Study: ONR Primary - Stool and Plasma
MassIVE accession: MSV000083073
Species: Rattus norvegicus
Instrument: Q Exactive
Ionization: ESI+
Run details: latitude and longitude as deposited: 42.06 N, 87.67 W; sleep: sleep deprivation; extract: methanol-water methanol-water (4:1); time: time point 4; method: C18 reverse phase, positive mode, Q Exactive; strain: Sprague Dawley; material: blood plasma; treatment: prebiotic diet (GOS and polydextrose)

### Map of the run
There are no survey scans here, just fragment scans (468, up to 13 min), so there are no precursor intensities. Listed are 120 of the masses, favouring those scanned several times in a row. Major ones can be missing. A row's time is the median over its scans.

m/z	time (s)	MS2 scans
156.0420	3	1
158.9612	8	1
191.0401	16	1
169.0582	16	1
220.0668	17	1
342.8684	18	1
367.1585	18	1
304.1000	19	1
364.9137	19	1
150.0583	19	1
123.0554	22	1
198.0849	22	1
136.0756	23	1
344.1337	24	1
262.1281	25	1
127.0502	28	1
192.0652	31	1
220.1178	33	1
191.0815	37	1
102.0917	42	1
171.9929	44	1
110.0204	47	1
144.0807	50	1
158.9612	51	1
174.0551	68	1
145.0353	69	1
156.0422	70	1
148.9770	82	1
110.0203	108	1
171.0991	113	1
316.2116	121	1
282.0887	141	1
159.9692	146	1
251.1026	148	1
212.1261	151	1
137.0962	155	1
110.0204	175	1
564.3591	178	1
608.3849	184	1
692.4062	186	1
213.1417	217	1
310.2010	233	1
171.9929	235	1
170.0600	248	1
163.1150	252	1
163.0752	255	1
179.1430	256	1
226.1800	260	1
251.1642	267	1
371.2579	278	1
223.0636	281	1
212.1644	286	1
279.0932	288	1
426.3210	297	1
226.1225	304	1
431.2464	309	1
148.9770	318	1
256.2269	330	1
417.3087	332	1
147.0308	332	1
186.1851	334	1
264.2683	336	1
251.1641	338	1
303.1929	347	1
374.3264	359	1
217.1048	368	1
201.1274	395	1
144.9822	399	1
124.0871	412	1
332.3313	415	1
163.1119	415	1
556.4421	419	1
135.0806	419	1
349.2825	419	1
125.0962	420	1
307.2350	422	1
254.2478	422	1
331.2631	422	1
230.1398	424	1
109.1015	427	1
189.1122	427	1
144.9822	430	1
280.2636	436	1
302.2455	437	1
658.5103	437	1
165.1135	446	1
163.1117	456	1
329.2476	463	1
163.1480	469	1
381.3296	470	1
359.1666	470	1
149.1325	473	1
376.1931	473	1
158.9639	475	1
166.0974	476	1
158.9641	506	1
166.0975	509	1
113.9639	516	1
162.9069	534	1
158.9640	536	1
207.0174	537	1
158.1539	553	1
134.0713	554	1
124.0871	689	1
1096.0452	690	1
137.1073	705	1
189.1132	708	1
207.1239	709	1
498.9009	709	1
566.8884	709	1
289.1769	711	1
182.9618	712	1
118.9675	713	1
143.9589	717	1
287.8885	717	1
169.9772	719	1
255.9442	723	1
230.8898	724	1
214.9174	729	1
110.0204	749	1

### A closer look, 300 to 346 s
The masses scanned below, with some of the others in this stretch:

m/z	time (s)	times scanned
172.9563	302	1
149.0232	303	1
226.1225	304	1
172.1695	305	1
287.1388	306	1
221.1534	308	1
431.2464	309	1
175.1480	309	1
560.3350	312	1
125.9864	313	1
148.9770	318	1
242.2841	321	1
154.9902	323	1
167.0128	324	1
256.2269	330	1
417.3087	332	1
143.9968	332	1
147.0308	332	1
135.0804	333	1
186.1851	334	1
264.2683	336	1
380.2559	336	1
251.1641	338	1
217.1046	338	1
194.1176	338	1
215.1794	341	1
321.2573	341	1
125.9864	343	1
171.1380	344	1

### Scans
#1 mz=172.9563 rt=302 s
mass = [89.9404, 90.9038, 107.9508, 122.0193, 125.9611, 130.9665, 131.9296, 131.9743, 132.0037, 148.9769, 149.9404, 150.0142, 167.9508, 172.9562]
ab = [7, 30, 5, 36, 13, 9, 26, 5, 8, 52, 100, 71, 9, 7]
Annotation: Likely inorganic or metal-containing ion.

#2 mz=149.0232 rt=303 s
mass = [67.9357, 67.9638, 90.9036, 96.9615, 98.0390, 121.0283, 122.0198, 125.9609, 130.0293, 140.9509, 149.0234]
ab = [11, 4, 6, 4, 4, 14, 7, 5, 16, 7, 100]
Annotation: Best ion formula, uncertain: C8H5O3+.

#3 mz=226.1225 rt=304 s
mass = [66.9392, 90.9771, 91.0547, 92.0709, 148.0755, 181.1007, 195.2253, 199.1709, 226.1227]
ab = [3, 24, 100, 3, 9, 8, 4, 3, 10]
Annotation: The ion is C15H16NO+.
Peak assignments:
  226.1227 C15H16NO+ precursor
  181.1007 C14H13+
  148.0755 C9H10NO+
  91.0547 C7H7+

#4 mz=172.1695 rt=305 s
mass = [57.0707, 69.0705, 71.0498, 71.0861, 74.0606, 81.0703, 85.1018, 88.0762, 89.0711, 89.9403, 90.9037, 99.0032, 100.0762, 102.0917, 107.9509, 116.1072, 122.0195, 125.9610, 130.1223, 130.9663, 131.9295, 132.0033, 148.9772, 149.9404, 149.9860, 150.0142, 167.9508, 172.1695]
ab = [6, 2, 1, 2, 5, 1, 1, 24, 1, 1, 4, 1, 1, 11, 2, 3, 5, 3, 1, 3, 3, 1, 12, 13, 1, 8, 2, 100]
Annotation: Likely formula C10H21NO ([M+H]+, ion C10H22NO+).
Candidates for C10H21NO [M+H]+, with the chance of each:
  Decanamide, CCCCCCCCCC(N)=O (48%)
  not listed (52%)
Peak assignments:
  172.1695 C10H22NO+ precursor
  116.1072 C6H14NO+
  102.0917 C5H12NO+
  100.0762 C5H10NO+
  88.0762 C4H10NO+
  85.1018 C6H13+
  74.0606 C3H8NO+
  71.0861 C5H11+
  69.0705 C5H9+
  57.0707 C4H9+

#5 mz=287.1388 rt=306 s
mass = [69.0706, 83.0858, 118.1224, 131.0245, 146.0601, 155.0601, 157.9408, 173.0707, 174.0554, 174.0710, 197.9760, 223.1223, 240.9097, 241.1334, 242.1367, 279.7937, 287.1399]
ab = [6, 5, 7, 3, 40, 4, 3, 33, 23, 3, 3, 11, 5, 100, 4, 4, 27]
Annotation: Tentatively 3-methyl-2-(quinoline-2-carbonylamino)pentanoic acid, CCC(C)C(NC(=O)c1ccc2ccccc2n1)C(=O)O or a related isomer (C16H18N2O3, [M+H]+).
Candidates for C16H18N2O3 [M+H]+, with the chance of each:
  3-methyl-2-(quinoline-2-carbonylamino)pentanoic acid, CCC(C)C(NC(=O)c1ccc2ccccc2n1)C(=O)O (23%)
  not listed (77%)
Peak assignments:
  287.1399 C16H19N2O3+ precursor
  241.1334 C15H17N2O+
  174.0554 C10H8NO2+
  173.0707 C10H9N2O+
  146.0601 C9H8NO+
  83.0858 C6H11+
  69.0706 C5H9+

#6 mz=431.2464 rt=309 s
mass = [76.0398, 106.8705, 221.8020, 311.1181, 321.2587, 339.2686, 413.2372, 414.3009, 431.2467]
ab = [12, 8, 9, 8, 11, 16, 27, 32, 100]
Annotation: Neutral losses: H2O to 413.2372. Low-mass fragments fit 76.0398 C2H6NO2+.

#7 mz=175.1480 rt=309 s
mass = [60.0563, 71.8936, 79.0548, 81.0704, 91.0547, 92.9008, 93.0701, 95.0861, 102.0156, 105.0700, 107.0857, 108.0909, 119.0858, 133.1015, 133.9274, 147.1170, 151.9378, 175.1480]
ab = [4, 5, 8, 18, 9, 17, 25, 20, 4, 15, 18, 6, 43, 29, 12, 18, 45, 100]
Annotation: The ion is C13H19+.
Peak assignments:
  175.1480 C13H19+ precursor
  147.1170 C11H15+
  133.1015 C10H13+
  119.0858 C9H11+
  107.0857 C8H11+
  105.0700 C8H9+
  95.0861 C7H11+
  93.0701 C7H9+
  91.0547 C7H7+
  81.0704 C6H9+
  79.0548 C6H7+

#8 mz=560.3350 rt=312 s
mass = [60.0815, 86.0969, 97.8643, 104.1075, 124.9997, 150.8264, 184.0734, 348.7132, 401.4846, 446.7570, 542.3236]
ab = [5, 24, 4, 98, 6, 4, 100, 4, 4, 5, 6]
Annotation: Likely formula C28H50NO8P ([M+H]+, ion C28H51NO8P+).
Peak assignments:
  542.3236 C28H49NO7P+
  184.0734 C5H15NO4P+
  124.9997 C2H6O4P+
  104.1075 C5H14NO+
  86.0969 C5H12N+
  60.0815 C3H10N+

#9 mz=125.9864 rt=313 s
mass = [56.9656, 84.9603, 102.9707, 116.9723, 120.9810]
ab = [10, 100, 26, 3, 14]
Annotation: Probably not a sample metabolite as such: calcium adduct ion, CaC3H4NO2+.

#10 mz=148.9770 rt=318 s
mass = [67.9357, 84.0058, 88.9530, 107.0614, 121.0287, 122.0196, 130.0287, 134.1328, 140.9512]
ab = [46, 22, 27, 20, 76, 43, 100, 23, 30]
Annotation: Likely inorganic or metal-containing ion. A better scan would help confirm this.

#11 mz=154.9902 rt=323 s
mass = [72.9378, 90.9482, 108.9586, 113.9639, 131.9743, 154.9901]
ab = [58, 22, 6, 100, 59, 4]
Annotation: Likely inorganic or metal-containing ion.

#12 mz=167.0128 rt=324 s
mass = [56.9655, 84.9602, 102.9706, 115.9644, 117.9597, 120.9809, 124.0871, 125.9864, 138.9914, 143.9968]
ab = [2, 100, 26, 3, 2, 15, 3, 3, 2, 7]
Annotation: Likely inorganic or metal-containing ion.

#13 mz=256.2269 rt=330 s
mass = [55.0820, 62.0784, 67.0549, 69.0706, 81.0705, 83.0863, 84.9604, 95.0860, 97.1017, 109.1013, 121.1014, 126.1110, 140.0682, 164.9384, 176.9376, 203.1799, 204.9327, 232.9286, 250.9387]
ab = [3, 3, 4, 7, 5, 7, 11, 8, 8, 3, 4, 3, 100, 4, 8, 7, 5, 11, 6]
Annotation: Likely formula C15H26O2 ([M+NH4]+, ion C15H30NO2+). Some main peaks are unassigned, so the spectrum may be mixed.

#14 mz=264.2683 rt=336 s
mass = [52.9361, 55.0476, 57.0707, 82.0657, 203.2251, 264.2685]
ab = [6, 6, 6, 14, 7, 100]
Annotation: Likely formula C18H33N ([M+H]+, ion C18H34N+).
Peak assignments:
  264.2685 C18H34N+ precursor
  82.0657 C5H8N+
  57.0707 C4H9+

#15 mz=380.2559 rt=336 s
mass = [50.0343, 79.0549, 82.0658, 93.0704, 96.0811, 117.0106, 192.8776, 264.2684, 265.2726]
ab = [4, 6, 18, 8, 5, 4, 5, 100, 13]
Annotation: Probably SPBP 18:1;O2, C18H38NO5P, as [M+H]+.

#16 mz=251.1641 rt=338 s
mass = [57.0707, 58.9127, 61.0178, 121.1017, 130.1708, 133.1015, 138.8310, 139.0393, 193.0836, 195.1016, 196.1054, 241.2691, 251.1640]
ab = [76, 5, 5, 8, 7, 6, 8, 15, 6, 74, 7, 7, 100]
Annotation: [M+H]+ of C15H22O3; best candidate, uncertain: 3,5-Di-Tert-Butyl-4-Hydroxybenzoic Acid, CC(C)(C)c1cc(C(=O)O)cc(C(C)(C)C)c1O. Likely class: Benzene and substituted derivatives.
Candidates for C15H22O3 [M+H]+, with the chance of each:
  3,5-Di-Tert-Butyl-4-Hydroxybenzoic Acid, CC(C)(C)c1cc(C(=O)O)cc(C(C)(C)C)c1O (69%)
  not listed (31%)
Peak assignments:
  251.1640 C15H23O3+ precursor
  195.1016 C11H15O3+
  139.0393 C7H7O3+
  133.1015 C10H13+
  121.1017 C9H13+
  57.0707 C4H9+

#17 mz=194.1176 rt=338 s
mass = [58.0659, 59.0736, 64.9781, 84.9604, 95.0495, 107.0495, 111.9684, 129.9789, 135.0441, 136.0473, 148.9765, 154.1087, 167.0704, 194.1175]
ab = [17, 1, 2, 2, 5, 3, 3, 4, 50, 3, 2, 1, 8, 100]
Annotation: [M]+ of C11H16NO2; best candidate, uncertain: (4-carboxyphenyl)methyl-trimethylazanium, C[N+](C)(C)Cc1ccc(C(=O)O)cc1.
Candidates for C11H16NO2 [M]+, with the chance of each:
  (4-carboxyphenyl)methyl-trimethylazanium, C[N+](C)(C)Cc1ccc(C(=O)O)cc1 (56%)
  (3-carboxyphenyl)methyl-trimethylazanium, C[N+](C)(C)Cc1cccc(C(=O)O)c1 (6%)
  not listed (38%)
Peak assignments:
  194.1175 C11H16NO2+ precursor
  135.0441 C8H7O2+
  107.0495 C7H7O+
  95.0495 C6H7O+
  58.0659 C3H8N+

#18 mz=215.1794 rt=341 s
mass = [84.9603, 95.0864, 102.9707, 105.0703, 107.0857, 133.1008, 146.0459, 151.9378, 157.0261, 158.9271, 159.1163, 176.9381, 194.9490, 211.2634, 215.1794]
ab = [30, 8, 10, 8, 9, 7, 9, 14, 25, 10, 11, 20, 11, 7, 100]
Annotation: The ion is C16H23+. A better scan would help confirm this.

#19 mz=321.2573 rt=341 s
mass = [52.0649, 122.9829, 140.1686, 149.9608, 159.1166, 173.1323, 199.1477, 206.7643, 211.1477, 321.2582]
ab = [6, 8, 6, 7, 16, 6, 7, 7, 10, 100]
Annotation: Best ion formula, uncertain: C24H33+. A better scan would help confirm this.
Peak assignments:
  321.2582 C24H33+ precursor
  211.1477 C16H19+
  199.1477 C15H19+
  173.1323 C13H17+
  159.1166 C12H15+

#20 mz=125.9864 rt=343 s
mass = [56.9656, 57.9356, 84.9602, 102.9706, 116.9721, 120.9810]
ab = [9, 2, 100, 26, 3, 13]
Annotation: Probably not a sample metabolite as such: calcium adduct ion, CaC3H4NO2+.

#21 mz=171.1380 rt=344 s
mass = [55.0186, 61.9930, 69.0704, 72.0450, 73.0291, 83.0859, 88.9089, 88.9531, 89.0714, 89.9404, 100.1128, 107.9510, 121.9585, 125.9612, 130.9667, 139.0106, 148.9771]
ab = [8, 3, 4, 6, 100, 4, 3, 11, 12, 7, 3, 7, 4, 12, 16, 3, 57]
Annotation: Probably FA 10:1, C10H18O2, as [M+H]+.

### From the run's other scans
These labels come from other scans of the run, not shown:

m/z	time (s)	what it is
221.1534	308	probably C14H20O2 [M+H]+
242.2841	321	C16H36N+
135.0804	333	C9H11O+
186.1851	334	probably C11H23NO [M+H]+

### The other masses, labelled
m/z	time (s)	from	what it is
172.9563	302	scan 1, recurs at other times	probably an inorganic or metal-containing ion (perhaps background, or a peak's tail)
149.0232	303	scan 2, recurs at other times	tentatively C8H5O3+ (perhaps background, or a peak's tail)
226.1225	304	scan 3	C15H16NO+
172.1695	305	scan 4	probably C10H21NO [M+H]+
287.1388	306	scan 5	tentatively 3-methyl-2-(quinoline-2-carbonylamino)pentanoic acid or an isomer, C16H18N2O3 [M+H]+
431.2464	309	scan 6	not assigned
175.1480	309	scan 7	C13H19+
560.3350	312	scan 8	probably C28H50NO8P [M+H]+
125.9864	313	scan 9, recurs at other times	probably a calcium adduct ion (perhaps background, or a peak's tail)
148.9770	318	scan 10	probably an inorganic or metal-containing ion
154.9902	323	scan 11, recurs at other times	probably an inorganic or metal-containing ion (perhaps background, or a peak's tail)
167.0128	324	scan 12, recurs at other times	probably an inorganic or metal-containing ion (perhaps background, or a peak's tail)
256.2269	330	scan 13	probably C15H26O2 [M+NH4]+ (the spectrum may be mixed)
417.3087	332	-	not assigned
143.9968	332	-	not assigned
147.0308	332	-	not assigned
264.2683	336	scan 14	probably C18H33N [M+H]+
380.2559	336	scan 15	likely SPBP 18:1;O2, C18H38NO5P [M+H]+
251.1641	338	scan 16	tentatively 3,5-Di-Tert-Butyl-4-Hydroxybenzoic Acid, C15H22O3 [M+H]+, usually a lab contaminant
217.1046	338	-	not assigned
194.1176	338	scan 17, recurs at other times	tentatively (4-carboxyphenyl)methyl-trimethylazanium, C11H16NO2 [M]+, usually a lab contaminant (perhaps background, or a peak's tail)
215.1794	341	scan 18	probably C16H23+
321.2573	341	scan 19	tentatively C24H33+
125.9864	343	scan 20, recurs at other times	probably a calcium adduct ion (perhaps background, or a peak's tail)
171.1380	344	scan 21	likely FA 10:1, C10H18O2 [M+H]+